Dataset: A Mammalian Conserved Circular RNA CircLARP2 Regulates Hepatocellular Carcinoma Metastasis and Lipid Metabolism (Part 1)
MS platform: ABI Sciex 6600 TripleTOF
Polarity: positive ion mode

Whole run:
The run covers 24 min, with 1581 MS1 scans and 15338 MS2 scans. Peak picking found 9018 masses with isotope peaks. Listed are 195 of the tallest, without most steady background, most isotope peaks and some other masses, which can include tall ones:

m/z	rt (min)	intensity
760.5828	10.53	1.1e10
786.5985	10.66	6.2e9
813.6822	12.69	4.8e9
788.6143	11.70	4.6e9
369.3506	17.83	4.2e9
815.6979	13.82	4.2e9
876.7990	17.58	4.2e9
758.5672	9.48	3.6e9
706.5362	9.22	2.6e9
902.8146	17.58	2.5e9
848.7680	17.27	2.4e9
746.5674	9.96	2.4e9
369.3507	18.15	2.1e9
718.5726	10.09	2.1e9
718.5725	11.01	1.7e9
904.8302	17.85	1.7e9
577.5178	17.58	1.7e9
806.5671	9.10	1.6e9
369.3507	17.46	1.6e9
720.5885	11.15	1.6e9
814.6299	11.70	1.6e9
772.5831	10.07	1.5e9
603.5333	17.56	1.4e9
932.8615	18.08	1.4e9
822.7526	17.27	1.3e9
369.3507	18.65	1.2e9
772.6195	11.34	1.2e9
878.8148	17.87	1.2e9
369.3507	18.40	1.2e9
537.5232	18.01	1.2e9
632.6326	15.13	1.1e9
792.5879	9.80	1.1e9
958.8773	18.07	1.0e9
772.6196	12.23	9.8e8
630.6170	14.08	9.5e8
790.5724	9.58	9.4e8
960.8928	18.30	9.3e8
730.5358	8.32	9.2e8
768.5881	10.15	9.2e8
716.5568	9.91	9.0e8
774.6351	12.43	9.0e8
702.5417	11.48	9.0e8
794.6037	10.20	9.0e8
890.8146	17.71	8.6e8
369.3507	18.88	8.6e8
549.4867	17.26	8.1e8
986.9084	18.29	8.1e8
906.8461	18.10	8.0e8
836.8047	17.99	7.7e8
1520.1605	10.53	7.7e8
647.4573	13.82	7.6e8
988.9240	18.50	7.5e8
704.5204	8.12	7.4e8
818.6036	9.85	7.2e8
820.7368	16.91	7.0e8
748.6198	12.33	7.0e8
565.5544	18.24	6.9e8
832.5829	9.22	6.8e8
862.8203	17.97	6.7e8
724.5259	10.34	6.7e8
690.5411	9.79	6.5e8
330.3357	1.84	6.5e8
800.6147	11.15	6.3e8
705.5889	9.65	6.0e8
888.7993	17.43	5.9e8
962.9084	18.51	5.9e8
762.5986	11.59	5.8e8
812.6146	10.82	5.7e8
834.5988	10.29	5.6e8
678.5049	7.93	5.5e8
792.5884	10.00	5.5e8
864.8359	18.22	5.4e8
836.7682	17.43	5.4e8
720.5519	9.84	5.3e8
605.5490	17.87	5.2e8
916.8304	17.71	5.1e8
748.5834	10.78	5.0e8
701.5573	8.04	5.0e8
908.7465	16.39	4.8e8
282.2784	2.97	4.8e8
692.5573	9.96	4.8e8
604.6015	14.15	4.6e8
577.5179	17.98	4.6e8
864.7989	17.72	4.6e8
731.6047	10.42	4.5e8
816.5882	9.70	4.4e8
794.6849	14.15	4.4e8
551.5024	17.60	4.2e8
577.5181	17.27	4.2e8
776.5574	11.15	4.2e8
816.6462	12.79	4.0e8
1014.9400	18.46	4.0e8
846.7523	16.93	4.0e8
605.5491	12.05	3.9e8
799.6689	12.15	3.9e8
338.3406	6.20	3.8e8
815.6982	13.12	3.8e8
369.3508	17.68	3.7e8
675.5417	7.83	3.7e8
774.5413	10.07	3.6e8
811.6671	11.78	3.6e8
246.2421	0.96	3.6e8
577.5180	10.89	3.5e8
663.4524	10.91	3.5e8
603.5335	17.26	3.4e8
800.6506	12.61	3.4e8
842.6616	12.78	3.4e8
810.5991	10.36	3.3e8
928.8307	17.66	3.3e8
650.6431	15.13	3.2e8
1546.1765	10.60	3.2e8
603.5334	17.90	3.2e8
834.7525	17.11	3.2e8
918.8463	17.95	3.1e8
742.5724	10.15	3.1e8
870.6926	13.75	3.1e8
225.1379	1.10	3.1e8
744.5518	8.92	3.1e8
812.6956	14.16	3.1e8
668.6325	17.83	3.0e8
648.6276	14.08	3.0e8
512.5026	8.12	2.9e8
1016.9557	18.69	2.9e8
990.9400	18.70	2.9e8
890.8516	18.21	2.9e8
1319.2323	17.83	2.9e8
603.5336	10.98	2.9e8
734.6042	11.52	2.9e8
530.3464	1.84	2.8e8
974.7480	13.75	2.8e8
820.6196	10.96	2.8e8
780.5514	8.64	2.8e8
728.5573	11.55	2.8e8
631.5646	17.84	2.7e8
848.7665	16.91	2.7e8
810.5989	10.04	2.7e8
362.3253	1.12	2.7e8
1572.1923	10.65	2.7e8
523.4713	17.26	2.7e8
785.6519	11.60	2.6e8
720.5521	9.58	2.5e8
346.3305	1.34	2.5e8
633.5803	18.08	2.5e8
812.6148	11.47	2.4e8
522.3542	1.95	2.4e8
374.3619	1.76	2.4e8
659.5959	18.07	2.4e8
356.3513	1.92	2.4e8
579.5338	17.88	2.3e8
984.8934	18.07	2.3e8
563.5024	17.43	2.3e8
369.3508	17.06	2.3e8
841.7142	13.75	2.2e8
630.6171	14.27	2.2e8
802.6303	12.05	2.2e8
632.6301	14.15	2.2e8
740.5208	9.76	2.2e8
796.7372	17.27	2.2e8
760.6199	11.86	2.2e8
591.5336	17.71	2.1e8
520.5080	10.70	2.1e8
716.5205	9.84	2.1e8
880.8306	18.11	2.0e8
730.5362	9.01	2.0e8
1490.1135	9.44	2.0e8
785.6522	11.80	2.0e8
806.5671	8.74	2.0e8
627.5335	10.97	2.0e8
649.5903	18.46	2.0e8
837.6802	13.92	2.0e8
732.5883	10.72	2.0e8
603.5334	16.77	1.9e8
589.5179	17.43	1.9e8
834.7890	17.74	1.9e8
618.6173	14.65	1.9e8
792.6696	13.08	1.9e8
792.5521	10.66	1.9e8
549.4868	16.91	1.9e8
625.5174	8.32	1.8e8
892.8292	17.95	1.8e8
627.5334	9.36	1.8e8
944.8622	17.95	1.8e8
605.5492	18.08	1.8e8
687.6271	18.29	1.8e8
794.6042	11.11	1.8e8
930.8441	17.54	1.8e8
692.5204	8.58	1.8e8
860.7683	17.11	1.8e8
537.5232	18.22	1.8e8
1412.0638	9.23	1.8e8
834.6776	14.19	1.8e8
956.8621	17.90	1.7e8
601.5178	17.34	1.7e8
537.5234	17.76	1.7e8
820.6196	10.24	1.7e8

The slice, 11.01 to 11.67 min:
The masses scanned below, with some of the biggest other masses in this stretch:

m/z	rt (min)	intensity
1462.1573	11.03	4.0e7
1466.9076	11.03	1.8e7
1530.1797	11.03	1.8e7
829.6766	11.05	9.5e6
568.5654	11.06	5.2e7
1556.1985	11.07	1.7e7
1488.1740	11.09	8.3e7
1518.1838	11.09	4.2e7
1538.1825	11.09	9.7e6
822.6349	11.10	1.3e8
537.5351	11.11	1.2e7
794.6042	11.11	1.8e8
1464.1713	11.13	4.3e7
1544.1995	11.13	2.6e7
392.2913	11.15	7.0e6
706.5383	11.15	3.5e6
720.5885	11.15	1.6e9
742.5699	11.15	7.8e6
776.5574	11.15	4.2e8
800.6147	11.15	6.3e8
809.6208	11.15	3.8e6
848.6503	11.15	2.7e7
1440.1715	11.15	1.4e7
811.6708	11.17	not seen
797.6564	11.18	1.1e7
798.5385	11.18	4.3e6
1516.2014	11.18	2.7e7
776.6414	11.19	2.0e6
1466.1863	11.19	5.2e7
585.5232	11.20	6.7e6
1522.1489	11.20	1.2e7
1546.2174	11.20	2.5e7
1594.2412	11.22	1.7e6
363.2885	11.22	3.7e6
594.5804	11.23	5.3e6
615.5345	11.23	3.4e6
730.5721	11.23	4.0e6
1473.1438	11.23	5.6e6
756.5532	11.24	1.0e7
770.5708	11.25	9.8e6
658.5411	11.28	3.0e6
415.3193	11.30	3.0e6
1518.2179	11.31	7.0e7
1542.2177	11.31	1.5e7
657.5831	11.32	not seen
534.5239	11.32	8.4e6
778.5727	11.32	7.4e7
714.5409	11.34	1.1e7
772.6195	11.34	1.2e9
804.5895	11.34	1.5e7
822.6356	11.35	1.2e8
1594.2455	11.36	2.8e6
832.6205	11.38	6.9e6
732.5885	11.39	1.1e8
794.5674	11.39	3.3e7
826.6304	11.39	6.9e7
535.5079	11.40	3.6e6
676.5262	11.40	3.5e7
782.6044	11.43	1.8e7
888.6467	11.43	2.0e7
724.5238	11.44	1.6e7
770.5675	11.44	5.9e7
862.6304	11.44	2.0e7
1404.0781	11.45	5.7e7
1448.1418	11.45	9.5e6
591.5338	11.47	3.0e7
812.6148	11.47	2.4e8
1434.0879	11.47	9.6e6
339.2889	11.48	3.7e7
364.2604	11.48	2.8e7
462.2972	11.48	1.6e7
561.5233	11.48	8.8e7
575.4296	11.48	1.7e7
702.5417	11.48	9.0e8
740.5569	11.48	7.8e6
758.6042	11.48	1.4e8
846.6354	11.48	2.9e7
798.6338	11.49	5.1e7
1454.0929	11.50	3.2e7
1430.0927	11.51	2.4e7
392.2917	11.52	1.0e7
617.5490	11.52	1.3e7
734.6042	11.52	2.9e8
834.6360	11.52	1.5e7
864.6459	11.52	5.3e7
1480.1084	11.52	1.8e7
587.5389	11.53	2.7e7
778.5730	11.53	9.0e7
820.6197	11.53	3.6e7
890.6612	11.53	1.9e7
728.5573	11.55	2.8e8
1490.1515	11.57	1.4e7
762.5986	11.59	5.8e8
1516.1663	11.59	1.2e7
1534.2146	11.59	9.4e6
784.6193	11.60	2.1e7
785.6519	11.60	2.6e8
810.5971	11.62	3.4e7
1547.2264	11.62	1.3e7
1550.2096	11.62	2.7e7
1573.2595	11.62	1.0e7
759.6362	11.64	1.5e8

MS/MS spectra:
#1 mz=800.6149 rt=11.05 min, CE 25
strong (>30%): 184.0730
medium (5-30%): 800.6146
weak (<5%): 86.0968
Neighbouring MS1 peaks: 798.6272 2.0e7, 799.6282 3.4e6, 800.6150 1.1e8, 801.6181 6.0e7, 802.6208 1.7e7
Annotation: C45H87NO8P+; most likely C45H86NO8P as [M+H]+. No structure assigned. (p = 0.98). Class: Glycerophospholipids.
Peak assignments:
  184.0730 = C5H15NO4P+
  800.6146 = precursor

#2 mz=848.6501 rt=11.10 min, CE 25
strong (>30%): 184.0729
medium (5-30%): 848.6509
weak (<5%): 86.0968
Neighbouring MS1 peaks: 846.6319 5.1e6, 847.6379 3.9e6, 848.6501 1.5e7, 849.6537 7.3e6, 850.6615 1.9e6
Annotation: C50H91NO7P+; most likely C50H90NO7P as [M+H]+. No structure assigned. (p = 0.81).
Peak assignments:
  184.0729 = C5H15NO4P+
  848.6509 = precursor

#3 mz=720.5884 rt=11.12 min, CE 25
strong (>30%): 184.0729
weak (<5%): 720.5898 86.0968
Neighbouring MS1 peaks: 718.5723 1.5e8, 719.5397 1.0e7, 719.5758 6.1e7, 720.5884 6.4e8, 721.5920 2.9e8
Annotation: Ion formula C40H83NO7P+; adduct and structure open. (p = 1.00). Class: Glycerophospholipids.
Peak assignments:
  184.0729 = C5H15NO4P+
  720.5898 = precursor

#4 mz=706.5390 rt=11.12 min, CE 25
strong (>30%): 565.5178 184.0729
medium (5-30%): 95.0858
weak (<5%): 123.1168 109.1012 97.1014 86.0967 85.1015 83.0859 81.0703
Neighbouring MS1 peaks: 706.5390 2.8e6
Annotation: Ion formula C38H77NO8P+; adduct and structure open. (p = 1.00).
Peak assignments:
  95.0858 = C7H11+
  109.1012 = C8H13+
  184.0729 = C5H15NO4P+
  565.5178 = C36H69O4+

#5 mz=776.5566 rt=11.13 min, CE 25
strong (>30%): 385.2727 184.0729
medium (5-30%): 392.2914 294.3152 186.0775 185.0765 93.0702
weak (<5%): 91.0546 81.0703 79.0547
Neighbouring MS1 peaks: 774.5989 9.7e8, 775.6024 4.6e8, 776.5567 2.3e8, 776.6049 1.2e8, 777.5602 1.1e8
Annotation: Ion formula C45H79NO7P+; adduct and structure open. (p = 0.99). Class: Glycerophospholipids.
Peak assignments:
  81.0703 = C6H9+
  93.0702 = C7H9+
  184.0729 = C5H15NO4P+
  294.3152 = C20H40N+
  385.2727 = C18H42O6P+
  392.2914 = C24H40O4+•

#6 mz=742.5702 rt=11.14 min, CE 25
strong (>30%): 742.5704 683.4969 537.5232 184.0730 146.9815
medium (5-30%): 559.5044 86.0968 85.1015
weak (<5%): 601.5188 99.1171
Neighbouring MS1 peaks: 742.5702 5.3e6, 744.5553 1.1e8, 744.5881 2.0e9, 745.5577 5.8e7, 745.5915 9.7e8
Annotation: Appears at about the same time as scan 3, and together they fit one molecule, C40H82NO7P, as [M+H]+ there and [M+Na]+ here. That would make the ion C40H82NNaO7P+.
Peak assignments:
  85.1015 = C6H13+
  86.0968 = C5H12N+
  146.9815 = C2H5NaO4P+
  537.5232 = C35H69O3+
  683.4969 = C37H73NaO7P+
  742.5704 = precursor

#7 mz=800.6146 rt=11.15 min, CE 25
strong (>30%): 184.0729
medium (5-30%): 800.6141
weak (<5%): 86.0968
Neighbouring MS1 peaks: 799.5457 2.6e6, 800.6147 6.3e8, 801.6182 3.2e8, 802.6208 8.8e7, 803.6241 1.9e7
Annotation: C45H87NO8P+; most likely C45H86NO8P as [M+H]+. No structure assigned. (p = 0.98). Class: Glycerophospholipids.
Peak assignments:
  184.0729 = C5H15NO4P+
  800.6141 = precursor

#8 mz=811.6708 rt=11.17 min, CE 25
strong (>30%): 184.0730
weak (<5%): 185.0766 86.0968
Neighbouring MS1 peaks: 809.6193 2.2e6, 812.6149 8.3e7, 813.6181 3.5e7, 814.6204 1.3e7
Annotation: [M+H]+ of SM 42:3;O2, C47H91N2O6P. (p = 0.98).
Peak assignments:
  184.0730 = C5H15NO4P+

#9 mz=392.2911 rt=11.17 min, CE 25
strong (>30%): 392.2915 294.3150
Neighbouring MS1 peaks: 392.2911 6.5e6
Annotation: Tentative composition C20H43NO4P+. May be an in-source fragment. (p = 0.65).
Peak assignments:
  294.3150 = C20H40N+
  392.2915 = precursor

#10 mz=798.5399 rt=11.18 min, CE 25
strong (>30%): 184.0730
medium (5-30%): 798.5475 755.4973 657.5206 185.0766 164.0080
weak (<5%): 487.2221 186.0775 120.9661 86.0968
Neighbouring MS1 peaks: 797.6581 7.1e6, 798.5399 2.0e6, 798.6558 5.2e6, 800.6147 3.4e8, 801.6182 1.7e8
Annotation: Ion formula C42H82KNO8P+; adduct and structure open. This ion alone may not settle the call. (p = 0.94).
Peak assignments:
  755.4973 = C40H77KO8P+
  798.5475 = precursor

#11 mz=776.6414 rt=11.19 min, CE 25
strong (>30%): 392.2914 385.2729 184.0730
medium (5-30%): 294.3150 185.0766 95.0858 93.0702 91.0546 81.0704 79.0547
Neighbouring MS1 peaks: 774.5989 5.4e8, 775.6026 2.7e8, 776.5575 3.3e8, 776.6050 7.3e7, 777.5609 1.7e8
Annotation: By mass alone: 95.0858 C7H11+, 93.0702 C7H9+, 91.0546 C7H7+, 81.0704 C6H9+, 79.0547 C6H7+. No confident formula. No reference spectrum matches. The spectrum may be mixed.

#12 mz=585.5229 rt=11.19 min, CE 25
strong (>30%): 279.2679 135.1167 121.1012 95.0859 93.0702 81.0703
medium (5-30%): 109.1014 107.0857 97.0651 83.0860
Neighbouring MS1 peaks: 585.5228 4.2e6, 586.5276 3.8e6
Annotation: Ion formula C39H69O3+; adduct and structure open. This ion alone may not settle the call. (p = 0.93).
Peak assignments:
  81.0703 = C6H9+
  83.0860 = C6H11+
  93.0702 = C7H9+
  95.0859 = C7H11+
  97.0651 = C6H9O+
  107.0857 = C8H11+
  109.1014 = C8H13+
  121.1012 = C9H13+
  135.1167 = C10H15+
  279.2679 = C19H35O+

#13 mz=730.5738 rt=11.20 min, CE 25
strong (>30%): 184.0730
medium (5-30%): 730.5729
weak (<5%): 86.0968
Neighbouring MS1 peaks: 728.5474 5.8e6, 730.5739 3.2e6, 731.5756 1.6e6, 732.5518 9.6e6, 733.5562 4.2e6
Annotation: Tentative composition C41H81NO7P+.
Peak assignments:
  184.0730 = C5H15NO4P+
  730.5729 = precursor

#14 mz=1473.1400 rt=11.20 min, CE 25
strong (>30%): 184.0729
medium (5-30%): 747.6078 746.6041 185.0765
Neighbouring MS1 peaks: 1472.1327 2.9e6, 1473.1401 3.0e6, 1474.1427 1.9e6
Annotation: A weak lead: PE O-36:3, C41H78NO7P, [2M+NH4]+. This ion alone may not settle the call. (p = 0.67).
Peak assignments:
  184.0729 = C5H15NO4P+

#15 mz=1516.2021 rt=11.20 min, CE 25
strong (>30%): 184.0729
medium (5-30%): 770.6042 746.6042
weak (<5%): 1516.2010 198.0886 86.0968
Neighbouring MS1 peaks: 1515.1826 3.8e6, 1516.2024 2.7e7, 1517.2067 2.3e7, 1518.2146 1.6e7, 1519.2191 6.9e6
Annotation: Tentative composition C86H169N2O14P2+.
Peak assignments:
  184.0729 = C5H15NO4P+
  1516.2010 = precursor

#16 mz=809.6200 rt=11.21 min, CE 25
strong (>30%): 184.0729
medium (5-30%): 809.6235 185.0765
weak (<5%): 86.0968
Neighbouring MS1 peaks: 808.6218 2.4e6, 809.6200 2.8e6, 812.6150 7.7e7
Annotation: Tentative composition C47H87NO7P+.

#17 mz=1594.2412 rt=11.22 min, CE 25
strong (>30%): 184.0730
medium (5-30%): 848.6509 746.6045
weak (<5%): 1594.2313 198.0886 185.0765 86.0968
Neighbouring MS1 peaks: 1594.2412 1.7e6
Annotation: Tentative composition C90H176N2NaO14P2+.

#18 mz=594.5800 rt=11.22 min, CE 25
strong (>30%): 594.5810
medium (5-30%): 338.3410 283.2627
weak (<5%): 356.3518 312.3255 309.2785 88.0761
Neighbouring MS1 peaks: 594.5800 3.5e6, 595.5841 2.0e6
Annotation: Ion formula C38H76NO3+; adduct and structure open. (p = 0.98).
Peak assignments:
  88.0761 = C4H10NO+
  283.2627 = C18H35O2+
  309.2785 = C20H37O2+
  312.3255 = C20H42NO+
  338.3410 = C22H44NO+
  356.3518 = C22H46NO2+
  594.5810 = precursor

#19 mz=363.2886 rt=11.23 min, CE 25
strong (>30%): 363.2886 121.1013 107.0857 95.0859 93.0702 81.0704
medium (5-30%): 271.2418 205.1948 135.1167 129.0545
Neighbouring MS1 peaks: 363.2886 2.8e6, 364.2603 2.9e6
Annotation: Ion formula C23H39O3+; adduct and structure open. (p = 1.00). Class: Glycerolipids.
Peak assignments:
  81.0704 = C6H9+
  93.0702 = C7H9+
  95.0859 = C7H11+
  107.0857 = C8H11+
  121.1013 = C9H13+
  129.0545 = C6H9O3+
  135.1167 = C10H15+
  205.1948 = C15H25+
  271.2418 = C20H31+
  363.2886 = precursor

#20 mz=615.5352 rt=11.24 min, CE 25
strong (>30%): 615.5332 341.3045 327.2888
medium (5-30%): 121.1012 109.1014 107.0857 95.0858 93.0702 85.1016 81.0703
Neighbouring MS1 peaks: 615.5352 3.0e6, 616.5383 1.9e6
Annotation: Tentative composition C40H71O4+. (p = 0.87). Class: Glycerolipids.
Peak assignments:
  81.0703 = C6H9+
  85.1016 = C6H13+
  93.0702 = C7H9+
  95.0858 = C7H11+
  107.0857 = C8H11+
  109.1014 = C8H13+
  121.1012 = C9H13+
  327.2888 = C20H39O3+
  341.3045 = C21H41O3+
  615.5332 = precursor

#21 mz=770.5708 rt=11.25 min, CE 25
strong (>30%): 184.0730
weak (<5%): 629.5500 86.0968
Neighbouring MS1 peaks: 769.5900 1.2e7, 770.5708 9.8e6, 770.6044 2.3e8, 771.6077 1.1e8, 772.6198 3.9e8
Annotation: Tentative composition C43H81NO8P+.
Peak assignments:
  184.0730 = C5H15NO4P+

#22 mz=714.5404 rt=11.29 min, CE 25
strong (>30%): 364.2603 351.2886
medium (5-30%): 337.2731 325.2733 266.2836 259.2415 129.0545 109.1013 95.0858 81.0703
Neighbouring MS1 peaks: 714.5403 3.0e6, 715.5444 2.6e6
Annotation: C40H77NO7P+; most likely C40H76NO7P as [M+H]+. No structure assigned. (p = 0.98). Class: Glycerophospholipids.
Peak assignments:
  81.0703 = C6H9+
  95.0858 = C7H11+
  109.1013 = C8H13+
  129.0545 = C6H9O3+
  259.2415 = C19H31+
  266.2836 = C18H36N+
  325.2733 = C20H37O3+
  337.2731 = C21H37O3+
  351.2886 = C22H39O3+
  364.2603 = C18H39NO4P+

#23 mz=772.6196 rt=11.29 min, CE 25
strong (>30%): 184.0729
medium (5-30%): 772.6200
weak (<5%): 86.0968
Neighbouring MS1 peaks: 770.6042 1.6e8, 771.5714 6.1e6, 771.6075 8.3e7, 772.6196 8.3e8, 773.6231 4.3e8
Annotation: [M+H]+ of PC O-36:2, C44H86NO7P. (p = 0.96).
Peak assignments:
  184.0729 = C5H15NO4P+
  772.6200 = precursor

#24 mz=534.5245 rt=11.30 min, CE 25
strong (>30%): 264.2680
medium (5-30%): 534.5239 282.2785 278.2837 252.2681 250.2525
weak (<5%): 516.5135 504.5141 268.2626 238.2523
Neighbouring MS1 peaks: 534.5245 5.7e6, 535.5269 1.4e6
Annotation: ceramide; Cer 18:1;O2/17:0; C35H69NO3; [M+H-H2O]+.
Peak assignments:
  250.2525 = C17H32N+
  252.2681 = C17H34N+
  264.2680 = C18H34N+
  278.2837 = C19H36N+
  282.2785 = C18H36NO+
  516.5135 = C35H66NO+
  534.5239 = precursor

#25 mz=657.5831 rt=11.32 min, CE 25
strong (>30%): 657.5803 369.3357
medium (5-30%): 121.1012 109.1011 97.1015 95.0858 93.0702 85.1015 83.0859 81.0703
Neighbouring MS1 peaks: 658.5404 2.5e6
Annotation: By mass alone: 121.1012 C9H13+, 109.1011 C8H13+, 97.1015 C7H13+, 95.0858 C7H11+, 93.0702 C7H9+, 85.1015 C6H13+, 83.0859 C6H11+, 81.0703 C6H9+. Ranked ion formulas (unconfirmed): C40H81O4S+, score 0.08. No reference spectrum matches.

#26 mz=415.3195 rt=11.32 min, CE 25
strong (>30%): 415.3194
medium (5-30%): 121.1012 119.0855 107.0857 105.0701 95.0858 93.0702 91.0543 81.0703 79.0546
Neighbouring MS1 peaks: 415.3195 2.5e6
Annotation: Ion formula C27H43O3+; adduct and structure open. (p = 1.00).
Peak assignments:
  79.0546 = C6H7+
  81.0703 = C6H9+
  91.0543 = C7H7+
  93.0702 = C7H9+
  95.0858 = C7H11+
  105.0701 = C8H9+
  107.0857 = C8H11+
  119.0855 = C9H11+
  121.1012 = C9H13+
  415.3194 = precursor

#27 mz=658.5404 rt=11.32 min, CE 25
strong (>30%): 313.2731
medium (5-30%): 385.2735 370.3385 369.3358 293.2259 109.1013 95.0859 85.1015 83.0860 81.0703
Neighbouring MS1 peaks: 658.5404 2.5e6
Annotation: diacylglycerol; DG 16:0_22:6; C41H68O5; [M+NH4]+.
Peak assignments:
  81.0703 = C6H9+
  83.0860 = C6H11+
  85.1015 = C6H13+
  95.0859 = C7H11+
  109.1013 = C8H13+
  293.2259 = C22H29+
  313.2731 = C19H37O3+
  369.3358 = C23H45O3+
  385.2735 = C25H37O3+

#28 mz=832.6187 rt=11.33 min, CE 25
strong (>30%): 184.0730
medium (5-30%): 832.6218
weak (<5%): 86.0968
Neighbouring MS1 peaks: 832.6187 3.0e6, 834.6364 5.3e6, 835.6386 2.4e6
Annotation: Ion formula C47H88NNaO7P+; adduct and structure open. This ion alone may not settle the call. (p = 0.95)

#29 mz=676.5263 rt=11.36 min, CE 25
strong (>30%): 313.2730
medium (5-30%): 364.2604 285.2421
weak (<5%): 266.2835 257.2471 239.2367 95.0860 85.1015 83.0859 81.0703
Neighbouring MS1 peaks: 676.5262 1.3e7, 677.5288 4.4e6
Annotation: C37H75NO7P+; most likely C37H74NO7P as [M+H]+. No structure assigned. (p = 0.99). Class: Glycerophospholipids.
Peak assignments:
  285.2421 = C17H33O3+
  313.2730 = C19H37O3+
  364.2604 = C18H39NO4P+

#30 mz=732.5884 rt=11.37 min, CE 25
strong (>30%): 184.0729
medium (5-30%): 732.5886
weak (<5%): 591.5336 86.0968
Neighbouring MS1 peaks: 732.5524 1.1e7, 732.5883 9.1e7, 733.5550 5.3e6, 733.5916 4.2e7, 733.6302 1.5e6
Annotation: [M+H]+ of PC O-33:1, C41H82NO7P. (p = 0.99).
Peak assignments:
  184.0729 = C5H15NO4P+
  732.5886 = precursor

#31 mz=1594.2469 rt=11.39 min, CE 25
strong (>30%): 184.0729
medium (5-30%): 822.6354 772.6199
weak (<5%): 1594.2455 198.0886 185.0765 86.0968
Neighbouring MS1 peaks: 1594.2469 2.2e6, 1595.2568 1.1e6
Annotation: Tentative composition C90H176N2NaO14P2+.
Peak assignments:
  86.0968 = C5H12N+
  1594.2455 = precursor

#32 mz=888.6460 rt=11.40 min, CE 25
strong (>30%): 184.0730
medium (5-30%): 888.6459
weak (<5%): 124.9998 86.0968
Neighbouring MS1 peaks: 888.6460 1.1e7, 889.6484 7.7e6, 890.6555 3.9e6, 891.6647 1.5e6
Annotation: [M+H]+ of PC 44:7, C52H90NO8P. (p = 1.00).
Peak assignments:
  184.0730 = C5H15NO4P+
  888.6459 = precursor

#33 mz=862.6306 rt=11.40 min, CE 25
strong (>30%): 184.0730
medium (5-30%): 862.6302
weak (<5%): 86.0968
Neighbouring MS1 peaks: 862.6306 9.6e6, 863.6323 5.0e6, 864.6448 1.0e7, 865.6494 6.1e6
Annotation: C50H89NO8P+; most likely C50H88NO8P as [M+H]+. No structure assigned. (p = 0.93). Class: Glycerophospholipids.
Peak assignments:
  86.0968 = C5H12N+
  184.0730 = C5H15NO4P+
  862.6302 = precursor

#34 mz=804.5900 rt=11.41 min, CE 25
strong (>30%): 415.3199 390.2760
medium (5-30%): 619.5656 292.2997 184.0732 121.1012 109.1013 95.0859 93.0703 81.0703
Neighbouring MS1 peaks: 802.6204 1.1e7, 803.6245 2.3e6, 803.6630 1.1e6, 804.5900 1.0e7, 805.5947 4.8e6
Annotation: Ion formula C47H83NO7P+; adduct and structure open. (p = 0.94). Class: Glycerophospholipids.
Peak assignments:
  81.0703 = C6H9+
  93.0703 = C7H9+
  95.0859 = C7H11+
  109.1013 = C8H13+
  121.1012 = C9H13+
  184.0732 = C5H15NO4P+
  292.2997 = C20H38N+
  390.2760 = C20H41NO4P+
  415.3199 = C27H43O3+
  619.5656 = C40H75O4+

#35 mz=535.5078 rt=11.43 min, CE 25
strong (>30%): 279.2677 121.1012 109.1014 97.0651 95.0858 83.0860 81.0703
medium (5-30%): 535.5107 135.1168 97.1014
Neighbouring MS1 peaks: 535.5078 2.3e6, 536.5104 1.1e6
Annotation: Level 4: C35H67O3+.
Peak assignments:
  81.0703 = C6H9+
  83.0860 = C6H11+
  95.0858 = C7H11+
  97.0651 = C6H9O+
  97.1014 = C7H13+
  109.1014 = C8H13+
  121.1012 = C9H13+
  135.1168 = C10H15+
  279.2677 = C19H35O+
  535.5107 = precursor

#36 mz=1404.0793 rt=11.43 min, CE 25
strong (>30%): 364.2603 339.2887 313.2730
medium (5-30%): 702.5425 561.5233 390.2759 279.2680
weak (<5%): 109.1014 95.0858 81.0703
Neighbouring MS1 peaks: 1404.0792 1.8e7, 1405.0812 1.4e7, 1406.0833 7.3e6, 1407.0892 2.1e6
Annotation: [2M+H]+ of PE O-34:2, C39H76NO7P. This ion alone may not settle the call. (p = 0.92).
Peak assignments:
  279.2680 = C19H35O+
  313.2730 = C19H37O3+
  339.2887 = C21H39O3+
  364.2603 = C18H39NO4P+
  390.2759 = C20H41NO4P+

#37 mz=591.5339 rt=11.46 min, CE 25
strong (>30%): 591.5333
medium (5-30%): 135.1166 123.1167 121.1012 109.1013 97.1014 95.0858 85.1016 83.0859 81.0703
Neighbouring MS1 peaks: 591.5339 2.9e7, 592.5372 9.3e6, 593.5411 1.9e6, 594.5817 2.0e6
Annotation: Ion formula C38H71O4+; adduct and structure open. (p = 1.00).
Peak assignments:
  81.0703 = C6H9+
  83.0859 = C6H11+
  85.1016 = C6H13+
  95.0858 = C7H11+
  97.1014 = C7H13+
  109.1013 = C8H13+
  121.1012 = C9H13+
  123.1167 = C9H15+
  135.1166 = C10H15+
  591.5333 = precursor

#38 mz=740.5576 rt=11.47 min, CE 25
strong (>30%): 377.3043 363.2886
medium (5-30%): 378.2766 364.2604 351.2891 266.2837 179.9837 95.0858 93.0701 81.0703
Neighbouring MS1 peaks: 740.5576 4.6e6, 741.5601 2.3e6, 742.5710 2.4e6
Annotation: Ion formula C42H79NO7P+; adduct and structure open. (p = 0.99). Class: Glycerophospholipids.
Peak assignments:
  81.0703 = C6H9+
  93.0701 = C7H9+
  95.0858 = C7H11+
  266.2837 = C18H36N+
  351.2891 = C22H39O3+
  363.2886 = C23H39O3+
  364.2604 = C18H39NO4P+
  377.3043 = C24H41O3+
  378.2766 = C19H41NO4P+

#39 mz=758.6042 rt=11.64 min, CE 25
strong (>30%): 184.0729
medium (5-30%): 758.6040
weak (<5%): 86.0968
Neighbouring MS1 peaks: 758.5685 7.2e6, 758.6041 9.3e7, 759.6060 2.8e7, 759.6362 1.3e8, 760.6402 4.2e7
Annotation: C43H85NO7P+; most likely C43H84NO7P as [M+H]+. No structure assigned. (p = 0.98).
Peak assignments:
  184.0729 = C5H15NO4P+
  758.6040 = precursor

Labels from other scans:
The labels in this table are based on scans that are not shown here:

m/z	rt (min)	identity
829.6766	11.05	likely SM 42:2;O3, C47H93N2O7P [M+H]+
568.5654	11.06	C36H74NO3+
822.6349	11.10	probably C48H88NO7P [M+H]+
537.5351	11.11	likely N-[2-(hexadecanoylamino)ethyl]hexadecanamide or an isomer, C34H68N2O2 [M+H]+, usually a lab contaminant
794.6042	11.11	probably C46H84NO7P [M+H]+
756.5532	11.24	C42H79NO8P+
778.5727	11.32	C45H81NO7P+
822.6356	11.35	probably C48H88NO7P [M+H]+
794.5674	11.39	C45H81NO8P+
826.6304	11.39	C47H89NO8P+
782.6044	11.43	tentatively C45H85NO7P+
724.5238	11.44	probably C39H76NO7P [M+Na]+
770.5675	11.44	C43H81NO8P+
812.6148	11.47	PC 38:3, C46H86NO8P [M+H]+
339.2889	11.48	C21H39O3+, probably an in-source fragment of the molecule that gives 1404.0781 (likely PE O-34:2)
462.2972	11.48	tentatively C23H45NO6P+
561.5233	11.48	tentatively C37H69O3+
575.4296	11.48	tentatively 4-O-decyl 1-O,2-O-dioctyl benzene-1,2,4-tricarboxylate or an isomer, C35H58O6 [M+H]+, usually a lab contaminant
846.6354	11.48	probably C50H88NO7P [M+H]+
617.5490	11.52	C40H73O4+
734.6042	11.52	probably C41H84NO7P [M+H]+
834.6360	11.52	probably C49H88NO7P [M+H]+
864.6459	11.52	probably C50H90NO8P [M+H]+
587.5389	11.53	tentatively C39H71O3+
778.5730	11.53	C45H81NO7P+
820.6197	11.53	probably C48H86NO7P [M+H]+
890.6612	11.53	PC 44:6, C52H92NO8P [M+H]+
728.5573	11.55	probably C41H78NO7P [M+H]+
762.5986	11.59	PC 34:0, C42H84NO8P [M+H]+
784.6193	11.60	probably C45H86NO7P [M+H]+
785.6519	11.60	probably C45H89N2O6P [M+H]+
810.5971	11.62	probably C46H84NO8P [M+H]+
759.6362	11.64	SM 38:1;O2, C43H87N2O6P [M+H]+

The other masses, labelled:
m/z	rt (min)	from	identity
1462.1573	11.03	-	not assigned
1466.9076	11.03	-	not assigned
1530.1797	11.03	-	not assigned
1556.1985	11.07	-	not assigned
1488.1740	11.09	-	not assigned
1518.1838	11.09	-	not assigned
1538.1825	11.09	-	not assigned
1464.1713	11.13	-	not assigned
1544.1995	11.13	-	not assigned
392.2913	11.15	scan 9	tentatively C20H43NO4P+
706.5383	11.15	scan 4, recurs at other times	C38H77NO8P+ (perhaps background, or a peak's tail)
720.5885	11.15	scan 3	C40H83NO7P+, which with 742.5699 and 1440.1715 fits [M+H]+ of C40H82NO7P
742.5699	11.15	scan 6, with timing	probably [M+Na]+ of the molecule that gives 720.5885 (C40H82NO7P)
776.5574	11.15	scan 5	C45H79NO7P+
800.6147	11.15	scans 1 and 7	probably C45H86NO8P [M+H]+
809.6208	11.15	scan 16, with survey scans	probably an isotope peak of 808.6197
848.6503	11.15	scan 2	probably C50H90NO7P [M+H]+
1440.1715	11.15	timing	probably [2M+H]+ of the molecule that gives 720.5885 (C40H82NO7P)
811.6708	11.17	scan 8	SM 42:3;O2, C47H91N2O6P [M+H]+ (not in the survey scan, so doubtful)
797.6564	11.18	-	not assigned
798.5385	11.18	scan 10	probably C42H82KNO8P+
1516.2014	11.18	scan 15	tentatively C86H169N2O14P2+
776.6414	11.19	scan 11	not assigned
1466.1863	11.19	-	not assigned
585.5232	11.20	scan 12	probably C39H69O3+
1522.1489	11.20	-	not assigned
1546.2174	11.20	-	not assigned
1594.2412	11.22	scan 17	tentatively C90H176N2NaO14P2+
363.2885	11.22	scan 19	C23H39O3+
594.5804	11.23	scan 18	C38H76NO3+
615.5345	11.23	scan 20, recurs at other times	tentatively C40H71O4+ (perhaps background, or a peak's tail)
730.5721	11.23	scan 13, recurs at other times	tentatively C41H81NO7P+ (perhaps background, or a peak's tail)
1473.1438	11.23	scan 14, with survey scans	probably an isotope peak of 1472.1373, and not the ion that its scan alone suggests
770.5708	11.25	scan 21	tentatively C43H81NO8P+
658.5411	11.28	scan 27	DG 16:0_22:6, C41H68O5 [M+NH4]+
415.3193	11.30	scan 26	C27H43O3+
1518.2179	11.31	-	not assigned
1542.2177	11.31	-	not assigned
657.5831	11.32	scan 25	not assigned
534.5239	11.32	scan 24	Cer 18:1;O2/17:0, C35H69NO3 [M+H-H2O]+
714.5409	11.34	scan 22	probably C40H76NO7P [M+H]+
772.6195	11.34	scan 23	PC O-36:2, C44H86NO7P [M+H]+
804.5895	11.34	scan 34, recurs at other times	C47H83NO7P+ (perhaps background, or a peak's tail)
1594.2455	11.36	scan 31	tentatively C90H176N2NaO14P2+
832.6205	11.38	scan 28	probably C47H88NNaO7P+
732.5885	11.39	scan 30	PC O-33:1, C41H82NO7P [M+H]+
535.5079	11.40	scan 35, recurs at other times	C35H67O3+ (perhaps background, or a peak's tail)
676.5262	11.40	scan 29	probably C37H74NO7P [M+H]+
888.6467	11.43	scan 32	PC 44:7, C52H90NO8P [M+H]+
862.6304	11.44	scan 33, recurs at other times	probably C50H88NO8P [M+H]+ (perhaps background, or a peak's tail)
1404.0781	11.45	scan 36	likely PE O-34:2, C39H76NO7P [2M+H]+
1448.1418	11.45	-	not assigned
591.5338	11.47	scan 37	C38H71O4+
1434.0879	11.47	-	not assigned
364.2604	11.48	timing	probably an in-source fragment of the molecule that gives 1404.0781 (likely PE O-34:2)
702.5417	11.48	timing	probably [M+H]+ of the molecule that gives 1404.0781 (likely PE O-34:2)
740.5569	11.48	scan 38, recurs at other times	C42H79NO7P+ (perhaps background, or a peak's tail)
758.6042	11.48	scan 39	probably C43H84NO7P [M+H]+
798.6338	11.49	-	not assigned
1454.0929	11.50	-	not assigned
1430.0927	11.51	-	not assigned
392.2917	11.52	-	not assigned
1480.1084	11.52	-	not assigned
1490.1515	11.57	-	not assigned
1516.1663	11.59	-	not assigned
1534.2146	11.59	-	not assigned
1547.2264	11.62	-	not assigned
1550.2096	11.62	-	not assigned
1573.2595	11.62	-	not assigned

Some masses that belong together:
- At 11.15 min, 3 masses probably come from one molecule, C40H82NO7P: 720.5885 [M+H]+, 742.5699 [M+Na]+ and 1440.1715 [2M+H]+.
- At 11.45 min, 4 masses probably come from one molecule, likely PE O-34:2 (C39H76NO7P): 1404.0781 [2M+H]+, 702.5417 [M+H]+, 339.2889 fragment and 364.2604 fragment.